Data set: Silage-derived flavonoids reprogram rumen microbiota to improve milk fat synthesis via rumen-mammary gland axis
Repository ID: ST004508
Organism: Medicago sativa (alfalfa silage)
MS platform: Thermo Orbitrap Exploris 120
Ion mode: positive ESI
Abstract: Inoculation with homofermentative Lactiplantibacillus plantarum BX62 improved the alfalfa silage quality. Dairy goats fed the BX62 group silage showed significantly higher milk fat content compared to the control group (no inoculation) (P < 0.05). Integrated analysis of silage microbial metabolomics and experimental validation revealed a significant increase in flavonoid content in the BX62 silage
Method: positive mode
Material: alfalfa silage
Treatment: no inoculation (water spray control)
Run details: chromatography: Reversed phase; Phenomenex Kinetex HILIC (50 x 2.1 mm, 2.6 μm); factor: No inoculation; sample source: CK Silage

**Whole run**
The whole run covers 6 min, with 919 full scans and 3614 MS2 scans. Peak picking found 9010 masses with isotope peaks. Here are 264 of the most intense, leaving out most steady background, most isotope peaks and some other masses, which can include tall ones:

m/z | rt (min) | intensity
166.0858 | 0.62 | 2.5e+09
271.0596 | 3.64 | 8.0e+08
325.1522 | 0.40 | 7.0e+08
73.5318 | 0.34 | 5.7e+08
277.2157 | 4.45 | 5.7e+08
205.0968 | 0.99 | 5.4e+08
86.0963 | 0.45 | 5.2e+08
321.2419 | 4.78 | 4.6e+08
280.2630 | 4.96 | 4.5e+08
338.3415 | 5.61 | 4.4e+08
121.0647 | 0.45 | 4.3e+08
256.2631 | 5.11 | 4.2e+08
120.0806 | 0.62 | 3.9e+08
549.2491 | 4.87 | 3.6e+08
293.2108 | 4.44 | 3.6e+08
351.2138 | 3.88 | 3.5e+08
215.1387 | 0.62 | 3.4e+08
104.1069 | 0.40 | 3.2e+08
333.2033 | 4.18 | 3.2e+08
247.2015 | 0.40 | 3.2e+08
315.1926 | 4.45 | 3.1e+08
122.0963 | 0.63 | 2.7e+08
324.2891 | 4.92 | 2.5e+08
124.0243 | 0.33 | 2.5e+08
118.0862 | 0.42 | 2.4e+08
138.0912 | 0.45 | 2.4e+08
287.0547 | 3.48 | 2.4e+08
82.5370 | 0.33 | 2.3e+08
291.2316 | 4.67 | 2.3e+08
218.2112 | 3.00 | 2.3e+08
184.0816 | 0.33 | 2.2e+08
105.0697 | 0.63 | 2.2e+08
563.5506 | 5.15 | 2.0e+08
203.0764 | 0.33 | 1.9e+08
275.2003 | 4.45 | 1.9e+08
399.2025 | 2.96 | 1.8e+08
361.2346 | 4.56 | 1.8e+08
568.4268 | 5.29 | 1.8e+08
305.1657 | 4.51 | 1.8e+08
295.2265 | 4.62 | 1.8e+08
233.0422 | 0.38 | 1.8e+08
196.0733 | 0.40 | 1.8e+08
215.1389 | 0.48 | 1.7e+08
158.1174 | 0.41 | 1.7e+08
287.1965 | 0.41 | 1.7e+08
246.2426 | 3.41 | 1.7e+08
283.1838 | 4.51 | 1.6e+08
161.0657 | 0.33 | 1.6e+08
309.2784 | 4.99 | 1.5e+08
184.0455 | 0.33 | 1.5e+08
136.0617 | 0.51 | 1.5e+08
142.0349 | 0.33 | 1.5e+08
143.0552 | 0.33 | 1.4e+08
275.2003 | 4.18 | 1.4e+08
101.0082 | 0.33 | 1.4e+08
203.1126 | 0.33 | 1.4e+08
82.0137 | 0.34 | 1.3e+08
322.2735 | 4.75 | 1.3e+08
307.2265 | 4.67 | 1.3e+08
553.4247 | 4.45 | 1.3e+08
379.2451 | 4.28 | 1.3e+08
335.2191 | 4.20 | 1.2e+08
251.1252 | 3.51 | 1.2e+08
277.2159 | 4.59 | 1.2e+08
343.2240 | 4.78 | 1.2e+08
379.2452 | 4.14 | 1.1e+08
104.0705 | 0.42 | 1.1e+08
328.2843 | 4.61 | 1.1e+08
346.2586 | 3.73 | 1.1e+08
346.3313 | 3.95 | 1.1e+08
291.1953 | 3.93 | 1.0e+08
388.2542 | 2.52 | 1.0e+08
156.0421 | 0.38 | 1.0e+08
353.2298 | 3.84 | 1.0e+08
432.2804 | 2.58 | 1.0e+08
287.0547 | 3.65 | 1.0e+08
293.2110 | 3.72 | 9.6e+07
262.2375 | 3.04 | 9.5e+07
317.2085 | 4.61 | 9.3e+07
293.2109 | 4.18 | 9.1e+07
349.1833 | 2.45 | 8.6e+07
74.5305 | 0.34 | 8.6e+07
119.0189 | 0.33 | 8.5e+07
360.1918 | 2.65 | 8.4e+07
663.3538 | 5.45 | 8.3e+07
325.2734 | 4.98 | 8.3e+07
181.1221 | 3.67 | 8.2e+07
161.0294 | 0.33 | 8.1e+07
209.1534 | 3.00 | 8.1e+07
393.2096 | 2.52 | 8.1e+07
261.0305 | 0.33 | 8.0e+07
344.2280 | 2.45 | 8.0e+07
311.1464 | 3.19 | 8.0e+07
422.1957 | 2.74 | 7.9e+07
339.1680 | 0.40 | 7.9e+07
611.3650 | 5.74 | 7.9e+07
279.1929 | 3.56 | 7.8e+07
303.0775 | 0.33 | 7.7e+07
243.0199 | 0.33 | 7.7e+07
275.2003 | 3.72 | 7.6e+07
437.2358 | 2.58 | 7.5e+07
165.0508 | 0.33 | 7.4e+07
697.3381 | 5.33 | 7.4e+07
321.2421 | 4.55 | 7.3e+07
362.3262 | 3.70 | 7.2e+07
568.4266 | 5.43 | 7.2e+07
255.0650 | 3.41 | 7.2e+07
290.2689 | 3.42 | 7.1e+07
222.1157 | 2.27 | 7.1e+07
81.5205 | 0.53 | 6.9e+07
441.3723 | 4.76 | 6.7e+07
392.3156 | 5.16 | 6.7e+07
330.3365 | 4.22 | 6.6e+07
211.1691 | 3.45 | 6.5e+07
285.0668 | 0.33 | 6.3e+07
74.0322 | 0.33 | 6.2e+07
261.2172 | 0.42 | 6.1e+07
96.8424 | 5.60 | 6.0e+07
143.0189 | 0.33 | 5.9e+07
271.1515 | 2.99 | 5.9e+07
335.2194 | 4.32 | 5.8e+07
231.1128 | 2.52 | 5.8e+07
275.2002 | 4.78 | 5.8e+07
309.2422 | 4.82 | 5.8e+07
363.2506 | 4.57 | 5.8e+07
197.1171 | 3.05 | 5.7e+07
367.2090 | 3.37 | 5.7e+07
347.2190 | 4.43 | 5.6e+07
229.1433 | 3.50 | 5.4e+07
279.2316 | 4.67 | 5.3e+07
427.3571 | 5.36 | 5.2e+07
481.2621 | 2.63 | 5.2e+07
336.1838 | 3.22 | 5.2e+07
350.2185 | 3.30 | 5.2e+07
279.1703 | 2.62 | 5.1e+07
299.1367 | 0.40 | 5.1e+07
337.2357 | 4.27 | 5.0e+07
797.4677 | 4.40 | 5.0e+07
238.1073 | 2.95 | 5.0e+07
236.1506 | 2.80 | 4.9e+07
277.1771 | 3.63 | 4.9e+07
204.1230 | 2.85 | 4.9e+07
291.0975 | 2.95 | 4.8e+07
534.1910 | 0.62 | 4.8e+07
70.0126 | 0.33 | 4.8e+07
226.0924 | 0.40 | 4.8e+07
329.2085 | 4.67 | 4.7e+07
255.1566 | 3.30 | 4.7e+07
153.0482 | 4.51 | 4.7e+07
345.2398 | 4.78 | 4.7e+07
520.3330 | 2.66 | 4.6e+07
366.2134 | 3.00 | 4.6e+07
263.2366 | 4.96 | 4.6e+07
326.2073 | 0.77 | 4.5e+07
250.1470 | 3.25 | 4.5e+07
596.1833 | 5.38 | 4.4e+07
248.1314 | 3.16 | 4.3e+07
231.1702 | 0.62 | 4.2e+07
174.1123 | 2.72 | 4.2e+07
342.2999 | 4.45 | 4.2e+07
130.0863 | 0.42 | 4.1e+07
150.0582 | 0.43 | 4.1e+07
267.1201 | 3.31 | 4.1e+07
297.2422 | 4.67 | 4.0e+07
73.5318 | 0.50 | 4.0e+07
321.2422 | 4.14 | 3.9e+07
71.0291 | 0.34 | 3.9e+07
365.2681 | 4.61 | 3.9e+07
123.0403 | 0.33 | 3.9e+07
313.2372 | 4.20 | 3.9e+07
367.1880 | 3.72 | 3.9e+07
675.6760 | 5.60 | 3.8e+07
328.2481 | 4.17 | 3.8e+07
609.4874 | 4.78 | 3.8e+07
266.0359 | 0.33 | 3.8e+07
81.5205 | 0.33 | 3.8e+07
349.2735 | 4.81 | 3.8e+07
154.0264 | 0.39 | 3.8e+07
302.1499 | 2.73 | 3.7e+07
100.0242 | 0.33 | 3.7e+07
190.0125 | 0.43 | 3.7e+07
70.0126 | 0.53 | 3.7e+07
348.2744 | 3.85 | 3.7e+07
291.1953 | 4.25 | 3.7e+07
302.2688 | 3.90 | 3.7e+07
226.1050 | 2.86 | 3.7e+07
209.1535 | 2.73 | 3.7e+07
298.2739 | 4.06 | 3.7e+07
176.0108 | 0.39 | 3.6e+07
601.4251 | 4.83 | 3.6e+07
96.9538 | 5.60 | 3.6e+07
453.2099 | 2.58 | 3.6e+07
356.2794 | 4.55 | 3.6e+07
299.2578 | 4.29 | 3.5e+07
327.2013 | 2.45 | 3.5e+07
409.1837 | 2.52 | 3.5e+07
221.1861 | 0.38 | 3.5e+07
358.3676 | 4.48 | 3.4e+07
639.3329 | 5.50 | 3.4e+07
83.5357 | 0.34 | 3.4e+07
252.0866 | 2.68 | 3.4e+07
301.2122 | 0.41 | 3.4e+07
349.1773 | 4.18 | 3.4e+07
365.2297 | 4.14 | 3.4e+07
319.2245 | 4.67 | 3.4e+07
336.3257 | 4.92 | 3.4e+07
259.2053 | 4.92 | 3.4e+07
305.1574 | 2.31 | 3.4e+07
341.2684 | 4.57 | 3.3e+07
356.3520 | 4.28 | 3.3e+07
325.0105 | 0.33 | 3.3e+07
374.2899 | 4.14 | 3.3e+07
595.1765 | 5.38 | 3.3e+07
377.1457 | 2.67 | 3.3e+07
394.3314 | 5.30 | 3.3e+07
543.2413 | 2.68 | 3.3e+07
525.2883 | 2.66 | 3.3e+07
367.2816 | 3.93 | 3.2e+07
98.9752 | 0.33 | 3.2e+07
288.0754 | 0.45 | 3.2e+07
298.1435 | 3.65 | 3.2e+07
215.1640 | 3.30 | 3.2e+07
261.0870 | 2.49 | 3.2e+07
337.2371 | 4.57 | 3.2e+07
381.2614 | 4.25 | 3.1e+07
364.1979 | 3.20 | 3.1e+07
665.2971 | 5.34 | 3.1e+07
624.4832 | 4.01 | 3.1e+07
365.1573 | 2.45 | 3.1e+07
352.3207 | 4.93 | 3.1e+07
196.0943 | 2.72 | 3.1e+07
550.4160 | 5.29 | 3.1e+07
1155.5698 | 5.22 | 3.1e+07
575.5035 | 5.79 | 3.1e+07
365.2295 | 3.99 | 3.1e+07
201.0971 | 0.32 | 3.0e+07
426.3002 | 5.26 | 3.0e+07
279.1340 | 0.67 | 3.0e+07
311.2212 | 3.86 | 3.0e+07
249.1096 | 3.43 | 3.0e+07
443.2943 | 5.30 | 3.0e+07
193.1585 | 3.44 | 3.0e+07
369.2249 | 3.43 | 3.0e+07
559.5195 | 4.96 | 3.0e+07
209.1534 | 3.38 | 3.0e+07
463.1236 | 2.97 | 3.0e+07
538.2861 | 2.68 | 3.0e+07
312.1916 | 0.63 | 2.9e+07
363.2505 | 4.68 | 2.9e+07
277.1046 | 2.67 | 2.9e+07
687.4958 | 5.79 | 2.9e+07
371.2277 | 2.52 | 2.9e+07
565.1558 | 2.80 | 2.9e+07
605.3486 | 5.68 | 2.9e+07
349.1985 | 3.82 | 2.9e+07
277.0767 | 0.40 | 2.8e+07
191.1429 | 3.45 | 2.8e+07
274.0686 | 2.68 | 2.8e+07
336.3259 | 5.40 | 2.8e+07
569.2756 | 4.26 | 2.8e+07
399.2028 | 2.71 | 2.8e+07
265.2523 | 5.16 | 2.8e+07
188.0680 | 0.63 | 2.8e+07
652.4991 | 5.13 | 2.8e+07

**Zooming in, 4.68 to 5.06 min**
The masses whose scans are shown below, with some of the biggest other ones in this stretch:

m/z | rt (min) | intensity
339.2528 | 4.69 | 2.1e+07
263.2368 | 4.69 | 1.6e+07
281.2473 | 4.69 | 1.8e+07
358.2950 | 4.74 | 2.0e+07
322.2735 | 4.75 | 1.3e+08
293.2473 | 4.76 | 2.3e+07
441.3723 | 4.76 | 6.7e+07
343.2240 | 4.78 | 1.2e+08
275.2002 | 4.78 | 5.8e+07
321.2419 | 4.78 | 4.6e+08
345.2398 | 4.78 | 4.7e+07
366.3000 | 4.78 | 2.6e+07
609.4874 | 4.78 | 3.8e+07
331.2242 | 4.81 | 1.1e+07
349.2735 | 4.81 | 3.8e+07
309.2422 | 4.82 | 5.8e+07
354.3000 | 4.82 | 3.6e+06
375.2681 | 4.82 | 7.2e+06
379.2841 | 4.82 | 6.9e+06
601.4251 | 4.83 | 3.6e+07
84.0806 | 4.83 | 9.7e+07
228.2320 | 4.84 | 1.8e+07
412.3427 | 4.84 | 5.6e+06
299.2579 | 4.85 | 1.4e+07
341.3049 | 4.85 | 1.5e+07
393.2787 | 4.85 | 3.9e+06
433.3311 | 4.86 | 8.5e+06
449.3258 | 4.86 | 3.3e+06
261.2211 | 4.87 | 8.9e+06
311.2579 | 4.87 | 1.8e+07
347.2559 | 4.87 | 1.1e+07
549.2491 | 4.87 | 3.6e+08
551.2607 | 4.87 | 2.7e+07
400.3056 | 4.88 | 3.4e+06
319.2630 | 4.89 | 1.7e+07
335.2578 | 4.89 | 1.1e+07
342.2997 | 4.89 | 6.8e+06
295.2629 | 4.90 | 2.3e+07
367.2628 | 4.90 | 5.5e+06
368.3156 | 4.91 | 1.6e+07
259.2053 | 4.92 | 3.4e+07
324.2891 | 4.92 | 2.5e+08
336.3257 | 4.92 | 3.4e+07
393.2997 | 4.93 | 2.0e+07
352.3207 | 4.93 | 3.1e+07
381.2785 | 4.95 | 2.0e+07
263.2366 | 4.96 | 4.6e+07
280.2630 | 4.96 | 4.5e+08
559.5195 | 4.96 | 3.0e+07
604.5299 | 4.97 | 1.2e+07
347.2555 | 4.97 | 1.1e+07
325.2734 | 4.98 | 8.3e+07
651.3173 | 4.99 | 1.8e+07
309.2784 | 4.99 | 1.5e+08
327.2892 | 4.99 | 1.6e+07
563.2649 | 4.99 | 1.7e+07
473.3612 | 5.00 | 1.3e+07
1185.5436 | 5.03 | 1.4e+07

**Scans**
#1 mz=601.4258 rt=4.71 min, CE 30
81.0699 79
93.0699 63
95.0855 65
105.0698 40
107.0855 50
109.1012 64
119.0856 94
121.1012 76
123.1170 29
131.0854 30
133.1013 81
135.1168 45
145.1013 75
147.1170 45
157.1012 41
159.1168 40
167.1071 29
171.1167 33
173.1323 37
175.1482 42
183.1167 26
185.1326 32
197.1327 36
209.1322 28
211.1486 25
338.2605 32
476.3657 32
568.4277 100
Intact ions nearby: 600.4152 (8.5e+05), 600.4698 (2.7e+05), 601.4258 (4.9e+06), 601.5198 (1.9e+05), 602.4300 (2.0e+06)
The ion is C40H57O4+. Confidence 1.00. Class: Prenol lipids.
Assigned peaks: 476.3657 C33H48O2+•; 338.2605 C24H34O+•; 211.1486 C16H19+; 209.1322 C16H17+; 197.1327 C15H17+; 185.1326 C14H17+; 183.1167 C14H15+; 175.1482 C13H19+; 173.1323 C13H17+; 171.1167 C13H15+; 167.1071 C10H15O2+; 159.1168 C12H15+; 157.1012 C12H13+; 147.1170 C11H15+; 145.1013 C11H13+; 135.1168 C10H15+; 133.1013 C10H13+; 131.0854 C10H11+; 123.1170 C9H15+; 121.1012 C9H13+; 119.0856 C9H11+; 109.1012 C8H13+; 107.0855 C8H11+; 105.0698 C8H9+; 95.0855 C7H11+; 93.0699 C7H9+; 81.0699 C6H9+

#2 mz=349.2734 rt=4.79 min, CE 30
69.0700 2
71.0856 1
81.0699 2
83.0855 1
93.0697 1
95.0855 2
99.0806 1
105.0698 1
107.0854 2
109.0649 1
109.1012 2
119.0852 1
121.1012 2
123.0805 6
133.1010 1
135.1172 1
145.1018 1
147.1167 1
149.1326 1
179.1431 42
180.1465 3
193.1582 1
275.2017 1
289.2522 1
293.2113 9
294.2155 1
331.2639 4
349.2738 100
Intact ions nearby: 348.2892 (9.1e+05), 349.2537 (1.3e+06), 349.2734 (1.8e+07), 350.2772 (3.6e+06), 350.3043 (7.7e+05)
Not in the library, but it fragments like FA 18:3;O offset by +54.0470 = +C4H6. Formula C22H36O3, [M+H]+. The link is tentative.
Assigned peaks: 349.2738 C22H37O3+ (precursor); 331.2639 C22H35O2+; 179.1431 C12H19O+; 149.1326 C11H17+; 147.1167 C11H15+; 145.1018 C11H13+; 135.1172 C10H15+; 133.1010 C10H13+; 121.1012 C9H13+; 119.0852 C9H11+; 109.1012 C8H13+; 109.0649 C7H9O+; 107.0854 C8H11+; 105.0698 C8H9+; 99.0806 C6H11O+; 95.0855 C7H11+; 93.0697 C7H9+; 83.0855 C6H11+; 81.0699 C6H9+; 71.0856 C5H11+; 69.0700 C5H9+

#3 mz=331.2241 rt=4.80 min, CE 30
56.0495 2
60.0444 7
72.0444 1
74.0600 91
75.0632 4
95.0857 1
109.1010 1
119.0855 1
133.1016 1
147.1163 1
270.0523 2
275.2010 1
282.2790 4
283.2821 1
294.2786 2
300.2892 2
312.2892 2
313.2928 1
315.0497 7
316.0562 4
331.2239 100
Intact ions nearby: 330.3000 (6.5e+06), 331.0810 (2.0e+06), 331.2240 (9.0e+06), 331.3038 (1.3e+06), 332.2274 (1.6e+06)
The ion is C19H32NaO3+. Another ion of the same compound would help confirm this.

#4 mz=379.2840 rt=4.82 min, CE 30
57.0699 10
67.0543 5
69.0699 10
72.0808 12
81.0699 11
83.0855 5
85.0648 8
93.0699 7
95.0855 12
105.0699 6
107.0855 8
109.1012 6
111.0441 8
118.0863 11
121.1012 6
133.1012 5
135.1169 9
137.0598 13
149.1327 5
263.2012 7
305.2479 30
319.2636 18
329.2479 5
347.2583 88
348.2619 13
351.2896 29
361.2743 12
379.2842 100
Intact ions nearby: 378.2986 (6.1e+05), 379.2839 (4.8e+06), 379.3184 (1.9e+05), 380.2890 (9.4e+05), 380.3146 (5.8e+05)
The ion is C23H39O4+. Confidence 0.99.
Assigned peaks: 379.2842 C23H39O4+ (precursor); 361.2743 C23H37O3+; 351.2896 C22H39O3+; 347.2583 C22H35O3+; 329.2479 C22H33O2+; 319.2636 C21H35O2+; 305.2479 C20H33O2+; 263.2012 C17H27O2+; 149.1327 C11H17+; 137.0598 C8H9O2+; 135.1169 C10H15+; 133.1012 C10H13+; 121.1012 C9H13+; 111.0441 C6H7O2+; 109.1012 C8H13+; 107.0855 C8H11+; 105.0699 C8H9+; 95.0855 C7H11+; 93.0699 C7H9+; 85.0648 C5H9O+; 83.0855 C6H11+; 81.0699 C6H9+; 69.0699 C5H9+; 67.0543 C5H7+; 57.0699 C4H9+

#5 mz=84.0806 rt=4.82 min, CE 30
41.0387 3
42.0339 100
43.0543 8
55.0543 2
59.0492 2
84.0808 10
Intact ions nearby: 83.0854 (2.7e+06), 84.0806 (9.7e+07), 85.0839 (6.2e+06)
Ion C5H10N+, likely [M+H]+ of C5H9N; structure open. Confidence 0.89. Class: Organonitrogen compounds.
Assigned peaks: 84.0808 C5H10N+ (precursor); 43.0543 C3H7+; 42.0339 C2H4N+
Possible structures for C5H9N [M+H]+ (probability): Isovaleronitrile, CC(C)CC#N 0.32; something else 0.68

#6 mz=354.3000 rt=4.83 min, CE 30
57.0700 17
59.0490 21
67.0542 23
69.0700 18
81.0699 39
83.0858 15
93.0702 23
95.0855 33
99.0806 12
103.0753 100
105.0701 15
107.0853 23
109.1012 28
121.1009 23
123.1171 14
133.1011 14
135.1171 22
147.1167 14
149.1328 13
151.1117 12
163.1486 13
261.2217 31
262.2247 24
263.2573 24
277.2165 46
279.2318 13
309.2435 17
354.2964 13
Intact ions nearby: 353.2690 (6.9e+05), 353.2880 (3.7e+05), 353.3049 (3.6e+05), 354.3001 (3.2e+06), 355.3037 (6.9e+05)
The ion is C21H40NO3+. Confidence 1.00.
Assigned peaks: 354.2964 C21H40NO3+ (precursor); 309.2435 C19H33O3+; 279.2318 C18H31O2+; 277.2165 C18H29O2+; 261.2217 C18H29O+; 163.1486 C12H19+; 151.1117 C10H15O+; 149.1328 C11H17+; 147.1167 C11H15+; 135.1171 C10H15+; 133.1011 C10H13+; 123.1171 C9H15+; 121.1009 C9H13+; 109.1012 C8H13+; 107.0853 C8H11+; 105.0701 C8H9+; 103.0753 C5H11O2+; 99.0806 C6H11O+; 95.0855 C7H11+; 93.0702 C7H9+; 83.0858 C6H11+; 81.0699 C6H9+; 69.0700 C5H9+; 67.0542 C5H7+; 59.0490 C3H7O+; 57.0700 C4H9+

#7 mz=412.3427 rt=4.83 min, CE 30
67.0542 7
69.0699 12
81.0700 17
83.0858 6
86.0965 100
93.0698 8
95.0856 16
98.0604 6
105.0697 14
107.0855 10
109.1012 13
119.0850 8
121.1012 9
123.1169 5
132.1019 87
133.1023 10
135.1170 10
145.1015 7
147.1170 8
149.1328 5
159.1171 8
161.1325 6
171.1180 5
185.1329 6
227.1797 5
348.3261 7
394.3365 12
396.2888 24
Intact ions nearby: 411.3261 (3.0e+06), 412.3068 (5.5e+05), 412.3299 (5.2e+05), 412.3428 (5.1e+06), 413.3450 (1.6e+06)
Ion formula probably C24H46NO4+. Confidence 0.87. Class: Carboxylic acids and derivatives.
Assigned peaks: 348.3261 C23H42NO+; 185.1329 C14H17+; 161.1325 C12H17+; 159.1171 C12H15+; 149.1328 C11H17+; 147.1170 C11H15+; 145.1015 C11H13+; 135.1170 C10H15+; 132.1019 C6H14NO2+; 123.1169 C9H15+; 121.1012 C9H13+; 119.0850 C9H11+; 109.1012 C8H13+; 107.0855 C8H11+; 105.0697 C8H9+; 98.0604 C5H8NO+; 95.0856 C7H11+; 93.0698 C7H9+; 86.0965 C5H12N+; 83.0858 C6H11+; 81.0700 C6H9+; 69.0699 C5H9+; 67.0542 C5H7+

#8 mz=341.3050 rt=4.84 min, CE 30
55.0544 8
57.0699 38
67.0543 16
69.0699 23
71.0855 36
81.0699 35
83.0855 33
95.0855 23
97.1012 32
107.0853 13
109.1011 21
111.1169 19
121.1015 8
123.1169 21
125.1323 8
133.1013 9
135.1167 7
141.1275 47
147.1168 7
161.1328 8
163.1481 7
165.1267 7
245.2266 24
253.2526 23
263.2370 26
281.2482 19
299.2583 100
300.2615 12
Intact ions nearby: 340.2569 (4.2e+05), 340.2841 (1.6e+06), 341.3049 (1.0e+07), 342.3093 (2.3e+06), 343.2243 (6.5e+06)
Ion C21H41O3+, likely [M+H]+ of C21H40O3; structure open. Confidence 0.88.
Assigned peaks: 299.2583 C18H35O3+; 281.2482 C18H33O2+; 263.2370 C18H31O+; 253.2526 C17H33O+; 245.2266 C18H29+; 165.1267 C11H17O+; 163.1481 C12H19+; 161.1328 C12H17+; 147.1168 C11H15+; 141.1275 C9H17O+; 135.1167 C10H15+; 133.1013 C10H13+; 125.1323 C9H17+; 123.1169 C9H15+; 121.1015 C9H13+; 111.1169 C8H15+; 109.1011 C8H13+; 107.0853 C8H11+; 97.1012 C7H13+; 95.0855 C7H11+; 83.0855 C6H11+; 81.0699 C6H9+; 71.0855 C5H11+; 69.0699 C5H9+; 67.0543 C5H7+; 57.0699 C4H9+; 55.0544 C4H7+

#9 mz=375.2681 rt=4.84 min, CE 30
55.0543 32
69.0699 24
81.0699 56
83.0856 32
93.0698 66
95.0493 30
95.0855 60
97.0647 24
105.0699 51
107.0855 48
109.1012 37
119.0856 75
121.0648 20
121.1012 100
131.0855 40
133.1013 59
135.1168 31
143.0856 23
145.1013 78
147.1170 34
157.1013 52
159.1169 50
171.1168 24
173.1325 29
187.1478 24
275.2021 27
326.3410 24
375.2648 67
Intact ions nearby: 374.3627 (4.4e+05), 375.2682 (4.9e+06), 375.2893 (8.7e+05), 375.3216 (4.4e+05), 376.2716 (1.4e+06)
Small ions: 173.1325 C13H17+, 171.1168 C13H15+, 159.1169 C12H15+, 157.1013 C12H13+, 147.1170 C11H15+, 145.1013 C11H13+, 143.0856 C11H11+, 135.1168 C10H15+, 133.1013 C10H13+, 131.0855 C10H11+, 121.1012 C9H13+, 121.0648 C8H9O+, 119.0856 C9H11+, 109.1012 C8H13+, 107.0855 C8H11+, 105.0699 C8H9+, 97.0647 C6H9O+, 95.0855 C7H11+, 95.0493 C6H7O+, 93.0698 C7H9+, 83.0856 C6H11+, 81.0699 C6H9+, 69.0699 C5H9+, 55.0543 C4H7+.

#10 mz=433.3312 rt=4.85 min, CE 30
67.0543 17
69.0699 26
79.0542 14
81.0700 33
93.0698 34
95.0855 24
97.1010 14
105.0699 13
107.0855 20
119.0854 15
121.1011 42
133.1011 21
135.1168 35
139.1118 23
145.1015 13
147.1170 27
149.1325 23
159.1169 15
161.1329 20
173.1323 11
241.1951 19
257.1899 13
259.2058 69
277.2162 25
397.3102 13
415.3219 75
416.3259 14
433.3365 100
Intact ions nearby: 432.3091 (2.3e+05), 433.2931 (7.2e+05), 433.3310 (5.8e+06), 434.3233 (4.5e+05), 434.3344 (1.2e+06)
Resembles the [M+H-H2O]+ spectrum of ChenoDeoxyCholic acid (CC(CCC(=O)O)C1CCC2C3C(O)CC4CC(O)CCC4(C)C3CCC12C, m/z 375.2894); the precursor differs by +C3H6O. That gives C27H45O4+. The link is tentative.
Assigned peaks: 433.3365 C27H45O4+ (precursor); 415.3219 C27H43O3+; 397.3102 C27H41O2+; 259.2058 C18H27O+; 173.1323 C13H17+; 161.1329 C12H17+; 159.1169 C12H15+; 149.1325 C11H17+; 147.1170 C11H15+; 145.1015 C11H13+; 139.1118 C9H15O+; 135.1168 C10H15+; 133.1011 C10H13+; 121.1011 C9H13+; 119.0854 C9H11+; 107.0855 C8H11+; 105.0699 C8H9+; 95.0855 C7H11+; 93.0698 C7H9+; 81.0700 C6H9+; 79.0542 C6H7+; 69.0699 C5H9+; 67.0543 C5H7+

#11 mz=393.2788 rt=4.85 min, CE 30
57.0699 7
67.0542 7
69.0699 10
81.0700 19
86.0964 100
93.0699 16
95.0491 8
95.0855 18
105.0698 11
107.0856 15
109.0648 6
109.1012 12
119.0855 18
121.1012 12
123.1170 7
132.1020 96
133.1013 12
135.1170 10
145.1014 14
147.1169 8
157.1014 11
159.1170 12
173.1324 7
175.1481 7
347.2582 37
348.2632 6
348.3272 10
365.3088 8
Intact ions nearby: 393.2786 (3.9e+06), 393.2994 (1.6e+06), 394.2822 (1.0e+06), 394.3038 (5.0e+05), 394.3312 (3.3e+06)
Small ions: 173.1324 C13H17+, 159.1170 C12H15+, 157.1014 C12H13+, 147.1169 C11H15+, 145.1014 C11H13+, 135.1170 C10H15+, 133.1013 C10H13+, 132.1020 C6H14NO2+, 123.1170 C9H15+, 121.1012 C9H13+, 119.0855 C9H11+, 109.1012 C8H13+, 109.0648 C7H9O+, 107.0856 C8H11+, 105.0698 C8H9+, 95.0855 C7H11+, 95.0491 C6H7O+, 93.0699 C7H9+, 86.0964 C5H12N+, 81.0700 C6H9+, 69.0699 C5H9+, 67.0542 C5H7+, 57.0699 C4H9+. Commonly read as 86.0964 (leucine or isoleucine immonium), though other structures fit.

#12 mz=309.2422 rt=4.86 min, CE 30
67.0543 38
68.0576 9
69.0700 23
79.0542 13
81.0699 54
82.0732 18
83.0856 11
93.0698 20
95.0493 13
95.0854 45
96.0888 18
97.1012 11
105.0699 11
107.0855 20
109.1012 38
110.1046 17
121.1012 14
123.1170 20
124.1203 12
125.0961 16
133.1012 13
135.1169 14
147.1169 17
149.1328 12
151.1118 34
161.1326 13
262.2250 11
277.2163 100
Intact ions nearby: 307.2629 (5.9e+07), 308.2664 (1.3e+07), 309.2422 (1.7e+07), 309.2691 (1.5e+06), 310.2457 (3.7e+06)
The ion is C19H33O3+. Confidence 1.00.
Assigned peaks: 277.2163 C18H29O2+; 161.1326 C12H17+; 151.1118 C10H15O+; 149.1328 C11H17+; 147.1169 C11H15+; 135.1169 C10H15+; 133.1012 C10H13+; 125.0961 C8H13O+; 123.1170 C9H15+; 121.1012 C9H13+; 109.1012 C8H13+; 107.0855 C8H11+; 105.0699 C8H9+; 97.1012 C7H13+; 95.0854 C7H11+; 95.0493 C6H7O+; 93.0698 C7H9+; 83.0856 C6H11+; 81.0699 C6H9+; 79.0542 C6H7+; 69.0700 C5H9+; 67.0543 C5H7+

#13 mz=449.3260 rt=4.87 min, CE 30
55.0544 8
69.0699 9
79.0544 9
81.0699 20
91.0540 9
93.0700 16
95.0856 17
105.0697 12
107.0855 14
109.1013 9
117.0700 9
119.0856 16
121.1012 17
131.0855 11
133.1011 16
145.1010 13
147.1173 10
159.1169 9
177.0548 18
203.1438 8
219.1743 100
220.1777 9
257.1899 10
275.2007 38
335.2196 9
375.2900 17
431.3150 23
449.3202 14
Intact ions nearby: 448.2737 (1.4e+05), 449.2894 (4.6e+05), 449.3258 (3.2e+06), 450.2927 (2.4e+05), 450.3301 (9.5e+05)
Ion formula probably C27H45O5+. Confidence 0.86.
Assigned peaks: 431.3150 C27H43O4+; 375.2900 C24H39O3+; 275.2007 C18H27O2+; 257.1899 C18H25O+; 219.1743 C15H23O+; 203.1438 C14H19O+; 177.0548 C10H9O3+; 159.1169 C12H15+; 147.1173 C11H15+; 145.1010 C11H13+; 133.1011 C10H13+; 131.0855 C10H11+; 121.1012 C9H13+; 119.0856 C9H11+; 117.0700 C9H9+; 109.1013 C8H13+; 107.0855 C8H11+; 105.0697 C8H9+; 95.0856 C7H11+; 93.0700 C7H9+; 91.0540 C7H7+; 81.0699 C6H9+; 79.0544 C6H7+; 69.0699 C5H9+; 55.0544 C4H7+

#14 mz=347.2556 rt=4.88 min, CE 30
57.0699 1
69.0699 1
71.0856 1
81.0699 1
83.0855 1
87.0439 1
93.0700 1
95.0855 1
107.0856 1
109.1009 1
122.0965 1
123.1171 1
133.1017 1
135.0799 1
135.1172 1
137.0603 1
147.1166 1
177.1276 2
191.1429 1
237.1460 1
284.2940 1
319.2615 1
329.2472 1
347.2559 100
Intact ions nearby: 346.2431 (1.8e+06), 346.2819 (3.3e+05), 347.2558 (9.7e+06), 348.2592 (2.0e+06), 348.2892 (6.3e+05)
The ion is C20H36NaO3+. Another ion of the same compound would help confirm this. Confidence 0.98.
Assigned peaks: 347.2559 C20H36NaO3+ (precursor); 319.2615 C19H36NaO2+; 237.1460 C12H22NaO3+; 191.1429 C13H19O+; 177.1276 C12H17O+; 147.1166 C11H15+; 137.0603 C8H9O2+; 135.1172 C10H15+; 135.0799 C9H11O+; 133.1017 C10H13+; 123.1171 C9H15+; 109.1009 C8H13+; 107.0856 C8H11+; 95.0855 C7H11+; 93.0700 C7H9+; 87.0439 C4H7O2+; 83.0855 C6H11+; 81.0699 C6H9+; 71.0856 C5H11+; 69.0699 C5H9+; 57.0699 C4H9+

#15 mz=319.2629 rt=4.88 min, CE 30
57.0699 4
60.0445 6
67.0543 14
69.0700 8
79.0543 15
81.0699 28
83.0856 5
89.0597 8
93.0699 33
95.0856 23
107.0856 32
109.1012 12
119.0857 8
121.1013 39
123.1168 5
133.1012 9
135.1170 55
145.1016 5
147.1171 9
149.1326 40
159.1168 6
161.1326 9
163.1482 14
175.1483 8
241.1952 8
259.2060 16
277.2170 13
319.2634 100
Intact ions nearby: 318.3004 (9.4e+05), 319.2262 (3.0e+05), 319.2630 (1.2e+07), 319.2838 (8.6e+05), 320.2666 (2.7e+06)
The ion is C21H35O2+. Confidence 0.98.
Assigned peaks: 319.2634 C21H35O2+ (precursor); 277.2170 C18H29O2+; 259.2060 C18H27O+; 241.1952 C18H25+; 175.1483 C13H19+; 163.1482 C12H19+; 161.1326 C12H17+; 159.1168 C12H15+; 149.1326 C11H17+; 147.1171 C11H15+; 145.1016 C11H13+; 135.1170 C10H15+; 133.1012 C10H13+; 123.1168 C9H15+; 121.1013 C9H13+; 119.0857 C9H11+; 109.1012 C8H13+; 107.0856 C8H11+; 95.0856 C7H11+; 93.0699 C7H9+; 83.0856 C6H11+; 81.0699 C6H9+; 79.0543 C6H7+; 69.0700 C5H9+; 67.0543 C5H7+; 57.0699 C4H9+

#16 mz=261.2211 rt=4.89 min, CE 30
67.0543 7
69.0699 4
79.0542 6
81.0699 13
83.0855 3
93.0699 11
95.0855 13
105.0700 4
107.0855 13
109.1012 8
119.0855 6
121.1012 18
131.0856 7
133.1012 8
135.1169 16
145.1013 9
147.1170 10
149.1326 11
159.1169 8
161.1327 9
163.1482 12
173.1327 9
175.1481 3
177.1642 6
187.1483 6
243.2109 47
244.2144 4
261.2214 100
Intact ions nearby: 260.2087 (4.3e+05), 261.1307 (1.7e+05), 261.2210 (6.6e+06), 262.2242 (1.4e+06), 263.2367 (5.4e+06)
The ion is C18H29O+. Confidence 1.00. Class: Fatty Acyls.
Assigned peaks: 261.2214 C18H29O+ (precursor); 243.2109 C18H27+; 187.1483 C14H19+; 177.1642 C13H21+; 175.1481 C13H19+; 173.1327 C13H17+; 163.1482 C12H19+; 161.1327 C12H17+; 159.1169 C12H15+; 149.1326 C11H17+; 147.1170 C11H15+; 145.1013 C11H13+; 135.1169 C10H15+; 133.1012 C10H13+; 131.0856 C10H11+; 121.1012 C9H13+; 119.0855 C9H11+; 109.1012 C8H13+; 107.0855 C8H11+; 105.0700 C8H9+; 95.0855 C7H11+; 93.0699 C7H9+; 83.0855 C6H11+; 81.0699 C6H9+; 79.0542 C6H7+; 69.0699 C5H9+; 67.0543 C5H7+

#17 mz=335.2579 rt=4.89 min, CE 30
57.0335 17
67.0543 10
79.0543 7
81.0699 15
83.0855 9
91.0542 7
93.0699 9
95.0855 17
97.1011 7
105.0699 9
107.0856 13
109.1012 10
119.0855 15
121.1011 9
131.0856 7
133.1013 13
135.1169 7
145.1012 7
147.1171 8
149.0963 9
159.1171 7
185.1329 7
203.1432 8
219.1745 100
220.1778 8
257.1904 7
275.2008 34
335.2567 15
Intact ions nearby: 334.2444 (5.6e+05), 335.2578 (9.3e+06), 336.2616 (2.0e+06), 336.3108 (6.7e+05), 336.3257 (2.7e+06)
The ion is C21H35O3+. Confidence 1.00.
Assigned peaks: 335.2567 C21H35O3+ (precursor); 275.2008 C18H27O2+; 257.1904 C18H25O+; 219.1745 C15H23O+; 203.1432 C14H19O+; 159.1171 C12H15+; 149.0963 C10H13O+; 147.1171 C11H15+; 145.1012 C11H13+; 135.1169 C10H15+; 133.1013 C10H13+; 131.0856 C10H11+; 121.1011 C9H13+; 119.0855 C9H11+; 109.1012 C8H13+; 107.0856 C8H11+; 105.0699 C8H9+; 97.1011 C7H13+; 95.0855 C7H11+; 93.0699 C7H9+; 91.0542 C7H7+; 83.0855 C6H11+; 81.0699 C6H9+; 79.0543 C6H7+; 67.0543 C5H7+; 57.0335 C3H5O+

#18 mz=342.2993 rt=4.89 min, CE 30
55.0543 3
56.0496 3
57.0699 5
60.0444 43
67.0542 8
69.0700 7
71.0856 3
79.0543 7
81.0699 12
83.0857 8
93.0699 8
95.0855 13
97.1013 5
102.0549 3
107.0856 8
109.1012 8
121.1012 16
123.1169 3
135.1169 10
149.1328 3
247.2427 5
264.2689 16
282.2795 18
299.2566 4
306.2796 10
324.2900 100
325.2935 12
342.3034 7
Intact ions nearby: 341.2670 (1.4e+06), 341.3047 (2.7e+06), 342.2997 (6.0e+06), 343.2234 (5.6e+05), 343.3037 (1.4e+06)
Tentative: Cer 18:1;O2/2:0 (C20H39NO3, [M+H]+). (ceramide).
Assigned peaks: 342.3034 C20H40NO3+ (precursor); 324.2900 C20H38NO2+; 306.2796 C20H36NO+; 282.2795 C18H36NO+; 264.2689 C18H34N+; 247.2427 C18H31+; 149.1328 C11H17+; 135.1169 C10H15+; 123.1169 C9H15+; 121.1012 C9H13+; 109.1012 C8H13+; 107.0856 C8H11+; 102.0549 C4H8NO2+; 97.1013 C7H13+; 95.0855 C7H11+; 93.0699 C7H9+; 83.0857 C6H11+; 81.0699 C6H9+; 79.0543 C6H7+; 69.0700 C5H9+; 67.0542 C5H7+; 60.0444 C2H6NO+; 57.0699 C4H9+; 56.0496 C3H6N+; 55.0543 C4H7+

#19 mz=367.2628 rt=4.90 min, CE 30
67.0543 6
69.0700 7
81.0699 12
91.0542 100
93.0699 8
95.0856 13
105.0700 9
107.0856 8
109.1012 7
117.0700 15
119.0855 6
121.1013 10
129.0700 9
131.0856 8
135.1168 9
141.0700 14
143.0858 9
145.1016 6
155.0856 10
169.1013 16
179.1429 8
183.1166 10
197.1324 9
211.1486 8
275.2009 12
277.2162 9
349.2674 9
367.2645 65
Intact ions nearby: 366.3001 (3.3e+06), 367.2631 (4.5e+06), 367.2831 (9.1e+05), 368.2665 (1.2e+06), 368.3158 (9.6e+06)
The ion is C25H35O2+. Confidence 0.97.
Assigned peaks: 367.2645 C25H35O2+ (precursor); 277.2162 C18H29O2+; 275.2009 C18H27O2+; 211.1486 C16H19+; 197.1324 C15H17+; 183.1166 C14H15+; 179.1429 C12H19O+; 169.1013 C13H13+; 155.0856 C12H11+; 145.1016 C11H13+; 143.0858 C11H11+; 141.0700 C11H9+; 135.1168 C10H15+; 131.0856 C10H11+; 129.0700 C10H9+; 121.1013 C9H13+; 119.0855 C9H11+; 117.0700 C9H9+; 109.1012 C8H13+; 107.0856 C8H11+; 105.0700 C8H9+; 95.0856 C7H11+; 93.0699 C7H9+; 91.0542 C7H7+; 81.0699 C6H9+; 69.0700 C5H9+; 67.0543 C5H7+

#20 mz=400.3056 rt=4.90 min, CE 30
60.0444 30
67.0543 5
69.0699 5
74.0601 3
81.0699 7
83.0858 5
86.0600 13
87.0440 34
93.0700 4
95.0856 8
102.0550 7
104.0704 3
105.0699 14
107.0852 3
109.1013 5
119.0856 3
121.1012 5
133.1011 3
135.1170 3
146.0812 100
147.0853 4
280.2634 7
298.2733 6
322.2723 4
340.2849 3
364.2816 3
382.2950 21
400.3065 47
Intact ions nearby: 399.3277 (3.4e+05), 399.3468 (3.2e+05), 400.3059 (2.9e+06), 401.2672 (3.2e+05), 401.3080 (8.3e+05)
Ion formula probably C22H42NO5+. Confidence 0.69.
Assigned peaks: 400.3065 C22H42NO5+ (precursor); 382.2950 C22H40NO4+; 298.2733 C18H36NO2+; 280.2634 C18H34NO+; 146.0812 C6H12NO3+; 121.1012 C9H13+; 109.1013 C8H13+; 105.0699 C8H9+; 102.0550 C4H8NO2+; 95.0856 C7H11+; 87.0440 C4H7O2+; 86.0600 C4H8NO+; 83.0858 C6H11+; 81.0699 C6H9+; 69.0699 C5H9+; 67.0543 C5H7+; 60.0444 C2H6NO+

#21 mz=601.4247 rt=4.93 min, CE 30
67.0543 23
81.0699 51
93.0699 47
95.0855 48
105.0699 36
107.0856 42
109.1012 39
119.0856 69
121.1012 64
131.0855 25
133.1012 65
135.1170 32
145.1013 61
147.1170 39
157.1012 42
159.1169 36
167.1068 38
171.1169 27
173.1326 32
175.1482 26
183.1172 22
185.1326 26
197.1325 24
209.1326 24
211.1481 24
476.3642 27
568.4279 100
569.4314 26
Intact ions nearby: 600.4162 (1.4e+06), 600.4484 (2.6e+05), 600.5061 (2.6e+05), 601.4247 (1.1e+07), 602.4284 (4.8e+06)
The ion is C40H57O4+. Confidence 1.00. Class: Prenol lipids.
Assigned peaks: 476.3642 C33H48O2+•; 211.1481 C16H19+; 209.1326 C16H17+; 197.1325 C15H17+; 185.1326 C14H17+; 183.1172 C14H15+; 175.1482 C13H19+; 173.1326 C13H17+; 171.1169 C13H15+; 167.1068 C10H15O2+; 159.1169 C12H15+; 157.1012 C12H13+; 147.1170 C11H15+; 145.1013 C11H13+; 135.1170 C10H15+; 133.1012 C10H13+; 131.0855 C10H11+; 121.1012 C9H13+; 119.0856 C9H11+; 109.1012 C8H13+; 107.0856 C8H11+; 105.0699 C8H9+; 95.0855 C7H11+; 93.0699 C7H9+; 81.0699 C6H9+; 67.0543 C5H7+

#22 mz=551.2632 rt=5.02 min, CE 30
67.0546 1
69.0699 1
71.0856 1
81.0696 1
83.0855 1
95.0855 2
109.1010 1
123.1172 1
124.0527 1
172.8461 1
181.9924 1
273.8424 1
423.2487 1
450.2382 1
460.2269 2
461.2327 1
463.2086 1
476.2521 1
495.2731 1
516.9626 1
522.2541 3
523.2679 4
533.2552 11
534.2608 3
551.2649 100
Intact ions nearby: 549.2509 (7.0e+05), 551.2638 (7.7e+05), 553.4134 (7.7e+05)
Ion C33H35N4O4+, likely [M+H]+ of C33H34N4O4; structure open. Confidence 0.72. Class: Tetrapyrroles and derivatives. A better scan would help confirm this.
Assigned peaks: 551.2649 C33H35N4O4+ (precursor); 533.2552 C33H33N4O3+; 461.2327 C30H29N4O+; 460.2269 C32H30NO2+; 123.1172 C9H15+; 109.1010 C8H13+; 95.0855 C7H11+; 83.0855 C6H11+; 81.0696 C6H9+; 71.0856 C5H11+; 69.0699 C5H9+; 67.0546 C5H7+

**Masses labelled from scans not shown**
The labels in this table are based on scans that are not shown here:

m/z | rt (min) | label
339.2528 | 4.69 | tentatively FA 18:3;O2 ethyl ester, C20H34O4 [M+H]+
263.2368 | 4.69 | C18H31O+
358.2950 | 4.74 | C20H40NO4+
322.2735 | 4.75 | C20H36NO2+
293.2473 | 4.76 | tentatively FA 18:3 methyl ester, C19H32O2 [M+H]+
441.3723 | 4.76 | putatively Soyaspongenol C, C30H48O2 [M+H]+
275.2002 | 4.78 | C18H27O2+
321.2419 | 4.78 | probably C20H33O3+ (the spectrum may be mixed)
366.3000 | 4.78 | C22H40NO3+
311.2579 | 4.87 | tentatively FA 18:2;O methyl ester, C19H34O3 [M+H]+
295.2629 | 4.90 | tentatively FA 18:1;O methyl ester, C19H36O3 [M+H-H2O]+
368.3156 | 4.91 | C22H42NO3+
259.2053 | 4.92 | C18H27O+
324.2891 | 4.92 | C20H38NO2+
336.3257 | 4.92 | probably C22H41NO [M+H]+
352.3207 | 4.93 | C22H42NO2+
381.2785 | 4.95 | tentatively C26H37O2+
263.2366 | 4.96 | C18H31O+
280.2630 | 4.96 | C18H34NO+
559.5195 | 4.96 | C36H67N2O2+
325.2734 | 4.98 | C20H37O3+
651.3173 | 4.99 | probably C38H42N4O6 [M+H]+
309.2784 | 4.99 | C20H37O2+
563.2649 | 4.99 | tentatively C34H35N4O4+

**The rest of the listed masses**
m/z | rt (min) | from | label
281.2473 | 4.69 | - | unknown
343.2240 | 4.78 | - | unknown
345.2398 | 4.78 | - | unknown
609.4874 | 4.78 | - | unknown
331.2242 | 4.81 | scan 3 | probably C19H32NaO3+
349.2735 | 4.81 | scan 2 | probably C22H36O3 [M+H]+
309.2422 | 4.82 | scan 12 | C19H33O3+
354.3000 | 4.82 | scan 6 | C21H40NO3+
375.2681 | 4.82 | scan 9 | unknown
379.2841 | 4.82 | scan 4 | C23H39O4+
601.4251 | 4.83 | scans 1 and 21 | C40H57O4+
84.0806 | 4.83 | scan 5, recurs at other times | probably C5H9N [M+H]+ (perhaps background, or a peak's tail)
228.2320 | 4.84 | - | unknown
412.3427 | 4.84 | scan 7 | tentatively C24H46NO4+
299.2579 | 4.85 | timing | probably an in-source fragment of the molecule that gives 341.3049 (C21H40O3)
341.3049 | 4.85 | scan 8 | probably C21H40O3 [M+H]+
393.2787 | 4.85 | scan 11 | unknown
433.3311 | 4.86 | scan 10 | C27H45O4+
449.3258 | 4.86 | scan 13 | tentatively C27H45O5+
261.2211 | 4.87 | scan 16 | C18H29O+
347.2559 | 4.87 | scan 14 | probably C20H36NaO3+
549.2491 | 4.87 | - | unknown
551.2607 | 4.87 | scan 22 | probably C33H34N4O4 [M+H]+
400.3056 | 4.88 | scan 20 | tentatively C22H42NO5+
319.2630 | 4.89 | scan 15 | C21H35O2+
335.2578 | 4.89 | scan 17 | C21H35O3+
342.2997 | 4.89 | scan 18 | tentatively Cer 18:1;O2/2:0 or an isomer, C20H39NO3 [M+H]+
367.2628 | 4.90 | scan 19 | C25H35O2+
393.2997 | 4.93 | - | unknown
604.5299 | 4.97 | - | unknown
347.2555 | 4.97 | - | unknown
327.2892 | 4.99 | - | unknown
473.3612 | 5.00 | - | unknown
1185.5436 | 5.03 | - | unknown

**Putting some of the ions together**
- At 4.85 min, 2 masses probably come from one molecule, C21H40O3: 341.3049 [M+H]+ and 299.2579 fragment.